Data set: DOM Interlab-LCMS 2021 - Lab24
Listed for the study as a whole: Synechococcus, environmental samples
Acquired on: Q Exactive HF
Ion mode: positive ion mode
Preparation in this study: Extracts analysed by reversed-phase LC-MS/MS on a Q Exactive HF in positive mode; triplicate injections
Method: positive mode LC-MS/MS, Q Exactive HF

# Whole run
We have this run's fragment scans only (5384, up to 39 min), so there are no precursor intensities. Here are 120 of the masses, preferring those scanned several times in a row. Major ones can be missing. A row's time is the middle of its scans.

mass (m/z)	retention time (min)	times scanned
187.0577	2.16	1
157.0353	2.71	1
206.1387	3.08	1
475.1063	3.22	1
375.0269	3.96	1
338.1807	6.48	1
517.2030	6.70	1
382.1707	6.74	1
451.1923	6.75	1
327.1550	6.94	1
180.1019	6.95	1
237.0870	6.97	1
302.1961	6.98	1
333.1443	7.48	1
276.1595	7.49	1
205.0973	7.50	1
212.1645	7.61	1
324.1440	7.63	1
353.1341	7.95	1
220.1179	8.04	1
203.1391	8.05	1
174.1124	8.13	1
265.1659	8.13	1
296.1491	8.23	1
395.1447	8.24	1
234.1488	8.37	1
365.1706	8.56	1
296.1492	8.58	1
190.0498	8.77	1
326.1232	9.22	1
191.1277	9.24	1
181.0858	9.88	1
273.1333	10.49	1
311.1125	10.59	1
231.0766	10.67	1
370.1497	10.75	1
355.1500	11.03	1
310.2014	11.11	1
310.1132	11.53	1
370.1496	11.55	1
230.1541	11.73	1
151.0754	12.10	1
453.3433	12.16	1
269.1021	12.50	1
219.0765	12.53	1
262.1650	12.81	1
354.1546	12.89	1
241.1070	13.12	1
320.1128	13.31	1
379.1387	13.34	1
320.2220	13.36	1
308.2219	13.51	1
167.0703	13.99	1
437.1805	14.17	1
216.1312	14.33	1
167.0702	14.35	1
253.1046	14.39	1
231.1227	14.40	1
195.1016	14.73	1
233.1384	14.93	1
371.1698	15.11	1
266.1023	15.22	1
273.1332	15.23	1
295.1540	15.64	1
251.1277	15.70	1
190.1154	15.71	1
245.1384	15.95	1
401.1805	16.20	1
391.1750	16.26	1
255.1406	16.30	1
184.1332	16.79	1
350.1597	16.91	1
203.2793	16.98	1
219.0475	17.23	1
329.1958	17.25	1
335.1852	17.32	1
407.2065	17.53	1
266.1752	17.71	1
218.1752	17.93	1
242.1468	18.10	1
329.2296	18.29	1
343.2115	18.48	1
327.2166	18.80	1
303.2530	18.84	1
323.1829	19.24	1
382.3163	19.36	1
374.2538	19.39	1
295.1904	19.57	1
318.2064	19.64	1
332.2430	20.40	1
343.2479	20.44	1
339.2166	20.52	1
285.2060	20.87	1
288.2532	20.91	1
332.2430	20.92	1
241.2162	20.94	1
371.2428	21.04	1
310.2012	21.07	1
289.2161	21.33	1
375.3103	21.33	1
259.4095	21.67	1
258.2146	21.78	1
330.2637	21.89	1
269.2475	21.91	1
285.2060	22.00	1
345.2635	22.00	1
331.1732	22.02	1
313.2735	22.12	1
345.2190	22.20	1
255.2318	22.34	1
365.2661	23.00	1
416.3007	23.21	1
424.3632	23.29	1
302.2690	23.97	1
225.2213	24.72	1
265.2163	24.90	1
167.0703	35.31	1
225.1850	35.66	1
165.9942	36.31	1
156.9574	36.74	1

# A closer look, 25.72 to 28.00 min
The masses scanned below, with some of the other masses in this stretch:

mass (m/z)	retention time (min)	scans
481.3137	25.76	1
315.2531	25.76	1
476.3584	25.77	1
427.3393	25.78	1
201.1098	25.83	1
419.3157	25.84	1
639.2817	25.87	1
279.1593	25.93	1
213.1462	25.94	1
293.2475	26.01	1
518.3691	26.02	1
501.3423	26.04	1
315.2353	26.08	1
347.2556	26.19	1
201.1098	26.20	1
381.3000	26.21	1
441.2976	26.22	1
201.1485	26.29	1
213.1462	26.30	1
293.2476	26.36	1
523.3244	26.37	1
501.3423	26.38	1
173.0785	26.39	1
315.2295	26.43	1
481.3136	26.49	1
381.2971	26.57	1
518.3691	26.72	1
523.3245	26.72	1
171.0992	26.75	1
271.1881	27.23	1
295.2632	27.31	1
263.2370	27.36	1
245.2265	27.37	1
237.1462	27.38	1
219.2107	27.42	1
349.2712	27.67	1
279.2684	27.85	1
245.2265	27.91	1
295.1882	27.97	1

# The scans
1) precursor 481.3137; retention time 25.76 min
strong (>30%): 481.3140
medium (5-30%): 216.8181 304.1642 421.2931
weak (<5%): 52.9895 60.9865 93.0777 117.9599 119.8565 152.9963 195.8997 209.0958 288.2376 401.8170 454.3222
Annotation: The ion is C25H46NaO7+. This ion alone may not settle the call.

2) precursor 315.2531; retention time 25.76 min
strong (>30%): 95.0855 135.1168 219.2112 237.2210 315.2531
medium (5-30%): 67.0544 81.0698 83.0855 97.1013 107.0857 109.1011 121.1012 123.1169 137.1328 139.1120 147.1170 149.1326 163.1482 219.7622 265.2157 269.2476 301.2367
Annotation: Ion C18H35O4+, likely [M+H]+ of C18H34O4; structure open. (p = 0.94).
Peak formulas, by exact mass: 67.0544 = C5H7+; 81.0698 = C6H9+; 83.0855 = C6H11+; 95.0855 = C7H11+; 97.1013 = C7H13+; 107.0857 = C8H11+; 109.1011 = C8H13+; 121.1012 = C9H13+; 123.1169 = C9H15+; 135.1168 = C10H15+; 137.1328 = C10H17+; 139.1120 = C9H15O+; 147.1170 = C11H15+; 149.1326 = C11H17+; 163.1482 = C12H19+; 219.2112 = C16H27+; 237.2210 = C16H29O+ (loss of C2H6O3); 265.2157 = C17H29O2+; 269.2476 = C17H33O2+ (loss of CH2O2); 301.2367 = C17H33O4+ (loss of CH2); 315.2531 = C18H35O4+ precursor

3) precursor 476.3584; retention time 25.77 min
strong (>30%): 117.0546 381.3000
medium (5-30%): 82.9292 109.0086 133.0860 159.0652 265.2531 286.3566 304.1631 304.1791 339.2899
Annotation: Ion C25H50NO7+, likely [M+NH4]+ of C25H46O7; structure open. (p = 0.99).
Peak formulas, by exact mass: 117.0546 = C5H9O3+; 159.0652 = C7H11O4+; 265.2531 = C18H33O+; 339.2899 = C21H39O3+; 381.3000 = C23H41O4+

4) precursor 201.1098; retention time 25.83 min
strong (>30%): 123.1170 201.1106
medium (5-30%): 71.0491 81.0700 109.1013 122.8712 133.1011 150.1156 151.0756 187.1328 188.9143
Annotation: Tentative composition C8H18NaO4+. The call may need more than this one scan.

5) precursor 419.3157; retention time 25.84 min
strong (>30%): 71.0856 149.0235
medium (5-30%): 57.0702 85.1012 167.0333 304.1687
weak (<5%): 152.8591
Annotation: Ranked ion formulas (unconfirmed): C26H43O4+ 0.84. Top candidate: [M+H]+ of C26H42O4. If C26H43O4+: fragments: 167.0333 C8H7O4+, 149.0235 C8H5O3+, 85.1012 C6H13+, 71.0856 C5H11+, 57.0702 C4H9+. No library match.

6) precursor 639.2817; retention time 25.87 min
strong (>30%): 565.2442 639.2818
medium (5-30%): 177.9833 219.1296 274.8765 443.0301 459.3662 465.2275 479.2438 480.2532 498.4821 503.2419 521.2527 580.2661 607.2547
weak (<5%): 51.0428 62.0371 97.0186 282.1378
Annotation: Tentative composition C36H39N4O7+. (p = 0.61).
Peak formulas, by exact mass: 480.2532 = C32H34NO3+; 565.2442 = C33H33N4O5+ (loss of C3H6O2); 607.2547 = C35H35N4O6+ (loss of CH4O); 639.2818 = C36H39N4O7+ precursor

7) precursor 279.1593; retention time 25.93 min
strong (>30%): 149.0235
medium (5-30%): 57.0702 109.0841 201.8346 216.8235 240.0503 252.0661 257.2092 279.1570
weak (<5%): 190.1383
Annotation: Ion C16H23O4+, likely [M+H]+ of C16H22O4; structure open. (p = 0.97).
Peak formulas, by exact mass: 57.0702 = C4H9+; 149.0235 = C8H5O3+; 279.1570 = C16H23O4+ precursor

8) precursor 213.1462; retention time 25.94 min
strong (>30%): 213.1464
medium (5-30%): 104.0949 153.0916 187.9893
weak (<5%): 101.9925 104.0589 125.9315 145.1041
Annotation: The ion is C10H22NaO3+. This ion alone may not settle the call.

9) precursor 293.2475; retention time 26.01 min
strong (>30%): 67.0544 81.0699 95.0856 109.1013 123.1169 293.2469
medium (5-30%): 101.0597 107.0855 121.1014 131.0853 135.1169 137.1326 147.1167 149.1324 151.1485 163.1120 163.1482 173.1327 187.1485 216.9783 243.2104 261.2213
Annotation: Tentatively the lipid FA 18:3 methyl ester (C19H32O2, [M+H]+). (p = 0.52).
Peak formulas, by exact mass: 67.0544 = C5H7+; 81.0699 = C6H9+; 95.0856 = C7H11+; 101.0597 = C5H9O2+; 107.0855 = C8H11+; 109.1013 = C8H13+; 121.1014 = C9H13+; 123.1169 = C9H15+; 131.0853 = C10H11+; 135.1169 = C10H15+; 137.1326 = C10H17+; 147.1167 = C11H15+; 149.1324 = C11H17+; 151.1485 = C11H19+; 163.1120 = C11H15O+; 163.1482 = C12H19+; 243.2104 = C18H27+; 261.2213 = C18H29O+ (loss of CH4O); 293.2469 = C19H33O2+ precursor

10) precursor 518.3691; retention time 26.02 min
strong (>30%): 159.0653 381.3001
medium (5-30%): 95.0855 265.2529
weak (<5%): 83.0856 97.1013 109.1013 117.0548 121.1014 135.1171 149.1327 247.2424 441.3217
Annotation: Tentatively 2,3-diacetyloxypropyl 9-acetyloxyoctadecanoate, CCCCCCCCCC(CCCCCCCC(=O)OCC(COC(C)=O)OC(C)=O)OC(C)=O or a related isomer (C27H48O8, [M+NH4]+). (p = 0.52).
Peak formulas, by exact mass: 83.0856 = C6H11+; 95.0855 = C7H11+; 159.0653 = C7H11O4+; 265.2529 = C18H33O+; 381.3001 = C23H41O4+

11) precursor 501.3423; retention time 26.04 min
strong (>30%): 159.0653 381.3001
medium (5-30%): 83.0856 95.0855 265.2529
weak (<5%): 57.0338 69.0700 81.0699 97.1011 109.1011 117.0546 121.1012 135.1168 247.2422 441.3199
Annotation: Comes out with scan 10, and the two masses fit one molecule, C27H48O8, as [M+NH4]+ there and [M+H]+ here. The ion is then C27H49O8+.
Peak formulas, by exact mass: 69.0700 = C5H9+; 83.0856 = C6H11+; 95.0855 = C7H11+; 109.1011 = C8H13+; 135.1168 = C10H15+; 159.0653 = C7H11O4+; 265.2529 = C18H33O+; 381.3001 = C23H41O4+

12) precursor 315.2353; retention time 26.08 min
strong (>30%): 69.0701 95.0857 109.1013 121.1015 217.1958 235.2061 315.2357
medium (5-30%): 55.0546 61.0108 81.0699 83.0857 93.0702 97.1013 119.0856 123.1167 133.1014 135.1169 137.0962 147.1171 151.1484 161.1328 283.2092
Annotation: Losses from the precursor: CH4O to 283.2092. Ranked ion formulas (unconfirmed): C18H35O2S+ 0.89. If C18H35O2S+: fragments: 283.2092 C17H31OS+, 235.2061 C16H27O+, 217.1958 C16H25+, 161.1328 C12H17+, 151.1484 C11H19+, 147.1171 C11H15+, 137.0962 C9H13O+, 135.1169 C10H15+, 133.1014 C10H13+, 123.1167 C9H15+, 121.1015 C9H13+, 119.0856 C9H11+, 109.1013 C8H13+, 97.1013 C7H13+, 95.0857 C7H11+, 93.0702 C7H9+, 83.0857 C6H11+, 81.0699 C6H9+, 69.0701 C5H9+, 61.0108 C2H5S+, 55.0546 C4H7+. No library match.

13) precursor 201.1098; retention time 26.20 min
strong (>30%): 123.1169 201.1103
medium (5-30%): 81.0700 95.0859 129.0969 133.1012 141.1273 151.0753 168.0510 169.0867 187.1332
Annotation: Tentative composition C8H18NaO4+. The call may need more than this one scan.

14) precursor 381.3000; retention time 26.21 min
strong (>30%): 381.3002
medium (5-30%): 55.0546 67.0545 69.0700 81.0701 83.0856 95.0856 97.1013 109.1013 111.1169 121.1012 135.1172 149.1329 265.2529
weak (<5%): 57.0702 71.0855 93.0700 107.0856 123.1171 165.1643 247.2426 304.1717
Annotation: The ion is C23H41O4+. (p = 1.00). Class: Glycerolipids.
Peak formulas, by exact mass: 55.0546 = C4H7+; 57.0702 = C4H9+; 67.0545 = C5H7+; 69.0700 = C5H9+; 71.0855 = C5H11+; 81.0701 = C6H9+; 83.0856 = C6H11+; 93.0700 = C7H9+; 95.0856 = C7H11+; 97.1013 = C7H13+; 107.0856 = C8H11+; 109.1013 = C8H13+; 111.1169 = C8H15+; 121.1012 = C9H13+; 123.1171 = C9H15+; 135.1172 = C10H15+; 149.1329 = C11H17+; 165.1643 = C12H21+; 247.2426 = C18H31+; 265.2529 = C18H33O+; 381.3002 = C23H41O4+ precursor

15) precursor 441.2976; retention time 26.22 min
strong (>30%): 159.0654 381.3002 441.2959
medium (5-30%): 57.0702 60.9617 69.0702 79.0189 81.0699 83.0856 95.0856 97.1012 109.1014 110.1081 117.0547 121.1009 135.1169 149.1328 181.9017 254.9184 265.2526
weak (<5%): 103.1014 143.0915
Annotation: Tentatively Diisononyl phthalate, CC(C)CCCCCCOC(=O)c1ccccc1C(=O)OCCCCCCC(C)C or a related isomer (C26H42O4, [M+Na]+). (p = 0.53). Class: Benzene and substituted derivatives. This ion alone may not settle the call.
Peak formulas, by exact mass: 57.0702 = C4H9+; 69.0702 = C5H9+; 79.0189 = C5H3O+; 81.0699 = C6H9+; 83.0856 = C6H11+; 95.0856 = C7H11+; 97.1012 = C7H13+; 109.1014 = C8H13+; 117.0547 = C5H9O3+; 121.1009 = C9H13+; 135.1169 = C10H15+; 149.1328 = C11H17+; 159.0654 = C7H11O4+; 265.2526 = C18H33O+; 381.3002 = C23H41O4+ (loss of C3HNa); 441.2959 = C26H42NaO4+ precursor

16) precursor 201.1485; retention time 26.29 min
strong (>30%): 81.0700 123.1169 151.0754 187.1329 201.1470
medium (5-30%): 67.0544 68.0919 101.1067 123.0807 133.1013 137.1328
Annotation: Ion C11H21O3+, likely [M+H]+ of C11H20O3; structure open. (p = 0.92).
Peak formulas, by exact mass: 67.0544 = C5H7+; 81.0700 = C6H9+; 123.0807 = C8H11O+; 123.1169 = C9H15+ (loss of C2H6O3); 133.1013 = C10H13+; 137.1328 = C10H17+ (loss of CH2O2 + H2O); 187.1329 = C10H19O3+ (loss of CH2); 201.1470 = C11H21O3+ precursor

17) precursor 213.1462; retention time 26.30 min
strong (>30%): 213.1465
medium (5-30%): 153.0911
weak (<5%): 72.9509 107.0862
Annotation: The ion is C10H22NaO3+. This ion alone may not settle the call.

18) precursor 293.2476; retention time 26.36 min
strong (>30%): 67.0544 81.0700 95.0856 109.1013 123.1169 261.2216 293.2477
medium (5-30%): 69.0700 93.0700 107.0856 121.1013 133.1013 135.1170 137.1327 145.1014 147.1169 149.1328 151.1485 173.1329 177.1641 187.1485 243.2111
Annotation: Tentatively the lipid FA 18:3 methyl ester (C19H32O2, [M+H]+). (p = 0.53).
Peak formulas, by exact mass: 67.0544 = C5H7+; 69.0700 = C5H9+; 81.0700 = C6H9+; 93.0700 = C7H9+; 95.0856 = C7H11+; 107.0856 = C8H11+; 109.1013 = C8H13+; 121.1013 = C9H13+; 123.1169 = C9H15+; 133.1013 = C10H13+; 135.1170 = C10H15+; 137.1327 = C10H17+; 145.1014 = C11H13+; 147.1169 = C11H15+; 149.1328 = C11H17+; 151.1485 = C11H19+; 177.1641 = C13H21+; 243.2111 = C18H27+; 261.2216 = C18H29O+ (loss of CH4O); 293.2477 = C19H33O2+ precursor

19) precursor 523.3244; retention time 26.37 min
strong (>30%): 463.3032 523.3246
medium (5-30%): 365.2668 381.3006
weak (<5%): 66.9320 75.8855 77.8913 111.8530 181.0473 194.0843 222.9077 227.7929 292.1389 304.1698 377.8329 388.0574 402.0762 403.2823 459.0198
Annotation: Ion C27H48NaO8+, likely [M+Na]+ of C27H48O8; structure open. (p = 0.97).
Peak formulas, by exact mass: 181.0473 = C7H10NaO4+; 365.2668 = C20H38NaO4+; 381.3006 = C23H41O4+; 403.2823 = C23H40NaO4+; 463.3032 = C25H44NaO6+ (loss of C2H4O2); 523.3246 = C27H48NaO8+ precursor

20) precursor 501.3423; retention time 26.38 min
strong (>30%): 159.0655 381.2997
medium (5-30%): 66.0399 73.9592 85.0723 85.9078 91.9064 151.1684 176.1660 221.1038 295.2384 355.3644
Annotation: Elutes with scan 19, and the two masses fit one molecule, C27H48O8, as [M+Na]+ there and [M+H]+ here. So this ion is probably C27H49O8+.
Peak formulas, by exact mass: 159.0655 = C7H11O4+; 381.2997 = C23H41O4+
Candidates for C27H48O8 [M+H]+, with the chance of each: 2,3-diacetyloxypropyl 12-acetyloxyoctadecanoate, CCCCCCC(CCCCCCCCCCC(=O)OCC(COC(C)=O)OC(C)=O)OC(C)=O 0.10; not listed 0.90

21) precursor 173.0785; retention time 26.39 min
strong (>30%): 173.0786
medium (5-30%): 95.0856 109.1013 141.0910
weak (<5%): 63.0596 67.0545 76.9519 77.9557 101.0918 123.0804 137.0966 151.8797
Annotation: Tentative composition C6H14NaO4+. The call may need more than this one scan.

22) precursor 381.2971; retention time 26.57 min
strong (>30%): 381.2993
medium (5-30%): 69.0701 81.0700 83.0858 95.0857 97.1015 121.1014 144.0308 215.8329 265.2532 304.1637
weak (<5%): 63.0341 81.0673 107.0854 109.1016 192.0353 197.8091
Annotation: Tentative composition C23H41O4+. (p = 0.62).
Peak formulas, by exact mass: 69.0701 = C5H9+; 81.0700 = C6H9+; 83.0858 = C6H11+; 95.0857 = C7H11+; 97.1015 = C7H13+; 107.0854 = C8H11+; 109.1016 = C8H13+; 121.1014 = C9H13+; 265.2532 = C18H33O+; 381.2993 = C23H41O4+ precursor

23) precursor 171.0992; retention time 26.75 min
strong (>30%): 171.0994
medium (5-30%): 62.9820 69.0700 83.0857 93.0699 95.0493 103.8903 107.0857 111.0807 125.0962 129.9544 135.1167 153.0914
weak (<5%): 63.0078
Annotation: Low-mass fragments fit 95.0493 C6H7O+. No confident formula. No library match.

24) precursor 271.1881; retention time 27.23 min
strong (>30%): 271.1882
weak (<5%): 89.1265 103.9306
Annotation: The ion is C13H28NaO4+. This ion alone may not settle the call.

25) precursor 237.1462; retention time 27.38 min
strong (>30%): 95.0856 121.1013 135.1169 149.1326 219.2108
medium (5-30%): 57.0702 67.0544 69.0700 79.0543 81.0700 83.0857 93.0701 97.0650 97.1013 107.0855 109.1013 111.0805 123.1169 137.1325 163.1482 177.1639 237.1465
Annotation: Tentative composition C12H22NaO3+. The call may need more than this one scan. (p = 0.77).
Peak formulas, by exact mass: 57.0702 = C4H9+; 67.0544 = C5H7+; 69.0700 = C5H9+; 79.0543 = C6H7+; 81.0700 = C6H9+; 83.0857 = C6H11+; 93.0701 = C7H9+; 95.0856 = C7H11+; 97.0650 = C6H9O+; 97.1013 = C7H13+; 107.0855 = C8H11+; 109.1013 = C8H13+; 111.0805 = C7H11O+; 121.1013 = C9H13+; 123.1169 = C9H15+; 135.1169 = C10H15+; 137.1325 = C10H17+; 149.1326 = C11H17+; 163.1482 = C12H19+; 237.1465 = C12H22NaO3+ precursor

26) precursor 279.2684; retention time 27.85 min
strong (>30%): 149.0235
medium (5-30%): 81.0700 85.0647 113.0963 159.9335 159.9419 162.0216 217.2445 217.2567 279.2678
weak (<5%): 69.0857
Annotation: Low-mass fragments fit 113.0963 C7H13O+, 85.0647 C5H9O+, 81.0700 C6H9+. No confident formula. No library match.

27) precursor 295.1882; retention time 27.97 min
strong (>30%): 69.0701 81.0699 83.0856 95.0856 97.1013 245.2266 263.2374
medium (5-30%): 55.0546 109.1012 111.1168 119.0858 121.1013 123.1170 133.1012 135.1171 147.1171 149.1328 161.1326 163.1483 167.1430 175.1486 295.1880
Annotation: Low-mass fragments fit 167.1430 C11H19O+, 123.1170 C9H15+, 111.1168 C8H15+, 109.1012 C8H13+, 97.1013 C7H13+, 95.0856 C7H11+, 83.0856 C6H11+, 81.0699 C6H9+, 69.0701 C5H9+, 55.0546 C4H7+. No confident formula. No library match.

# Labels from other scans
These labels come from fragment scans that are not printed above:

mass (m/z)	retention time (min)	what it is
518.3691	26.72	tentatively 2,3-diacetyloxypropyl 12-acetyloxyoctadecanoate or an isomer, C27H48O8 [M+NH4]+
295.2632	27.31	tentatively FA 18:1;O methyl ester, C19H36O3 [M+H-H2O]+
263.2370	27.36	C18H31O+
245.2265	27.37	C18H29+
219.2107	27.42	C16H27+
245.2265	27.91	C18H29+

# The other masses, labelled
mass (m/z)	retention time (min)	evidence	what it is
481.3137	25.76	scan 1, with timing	probably [M+Na]+ of the molecule that gives 476.3584 (C25H46O7)
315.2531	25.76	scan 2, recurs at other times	probably C18H34O4 [M+H]+ (perhaps background, or a peak's tail)
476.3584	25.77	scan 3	probably C25H46O7 [M+NH4]+
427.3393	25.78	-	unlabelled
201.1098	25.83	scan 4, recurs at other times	tentatively C8H18NaO4+ (perhaps background, or a peak's tail)
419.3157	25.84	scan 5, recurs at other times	unlabelled (perhaps background, or a peak's tail)
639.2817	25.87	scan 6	tentatively C36H39N4O7+
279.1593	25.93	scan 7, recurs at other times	probably C16H22O4 [M+H]+ (perhaps background, or a peak's tail)
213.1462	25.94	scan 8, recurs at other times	probably C10H22NaO3+ (perhaps background, or a peak's tail)
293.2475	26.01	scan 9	tentatively FA 18:3 methyl ester, C19H32O2 [M+H]+
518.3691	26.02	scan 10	tentatively 2,3-diacetyloxypropyl 9-acetyloxyoctadecanoate or an isomer, C27H48O8 [M+NH4]+
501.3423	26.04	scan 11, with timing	probably [M+H]+ of the molecule that gives 518.3691 (C27H48O8)
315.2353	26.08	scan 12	unlabelled
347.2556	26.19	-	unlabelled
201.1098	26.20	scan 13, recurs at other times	tentatively C8H18NaO4+ (perhaps background, or a peak's tail)
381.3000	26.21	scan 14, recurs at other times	C23H41O4+ (perhaps background, or a peak's tail)
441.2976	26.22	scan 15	tentatively Diisononyl phthalate or an isomer, C26H42O4 [M+Na]+, usually a lab contaminant
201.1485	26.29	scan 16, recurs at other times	probably C11H20O3 [M+H]+ (perhaps background, or a peak's tail)
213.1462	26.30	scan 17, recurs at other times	probably C10H22NaO3+ (perhaps background, or a peak's tail)
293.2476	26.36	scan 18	tentatively FA 18:3 methyl ester, C19H32O2 [M+H]+
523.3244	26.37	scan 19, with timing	probably [M+Na]+ of the molecule that gives 501.3423 (C27H48O8)
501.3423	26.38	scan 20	probably C27H48O8 [M+H]+
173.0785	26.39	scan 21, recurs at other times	tentatively C6H14NaO4+ (perhaps background, or a peak's tail)
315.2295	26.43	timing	probably [M+Na]+ of the molecule that gives 293.2476 (tentatively FA 18:3 methyl ester)
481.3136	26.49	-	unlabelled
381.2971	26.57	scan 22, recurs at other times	tentatively C23H41O4+ (perhaps background, or a peak's tail)
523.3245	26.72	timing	probably [M+Na]+ of the molecule that gives 518.3691 (C27H48O8)
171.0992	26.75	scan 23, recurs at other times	unlabelled (perhaps background, or a peak's tail)
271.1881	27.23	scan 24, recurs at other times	probably C13H28NaO4+ (perhaps background, or a peak's tail)
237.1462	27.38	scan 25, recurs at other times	tentatively C12H22NaO3+ (perhaps background, or a peak's tail)
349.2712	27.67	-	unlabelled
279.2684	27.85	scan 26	unlabelled
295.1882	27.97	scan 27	unlabelled

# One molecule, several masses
- At 25.77 min, 2 masses probably come from one molecule, C25H46O7: 476.3584 [M+NH4]+ and 481.3137 [M+Na]+.
- At 26.02 min, 2 masses probably come from one molecule, tentatively 2,3-diacetyloxypropyl 9-acetyloxyoctadecanoate or an isomer (C27H48O8): 518.3691 [M+NH4]+ and 501.3423 [M+H]+.
- At 26.36 min, 2 masses probably come from one molecule, tentatively FA 18:3 methyl ester (C19H32O2): 293.2476 [M+H]+ and 315.2295 [M+Na]+.
- At 26.38 min, 2 masses probably come from one molecule, C27H48O8: 501.3423 [M+H]+ and 523.3244 [M+Na]+.
- At 26.72 min, 2 masses probably come from one molecule, tentatively 2,3-diacetyloxypropyl 12-acetyloxyoctadecanoate or an isomer (C27H48O8): 518.3691 [M+NH4]+ and 523.3245 [M+Na]+.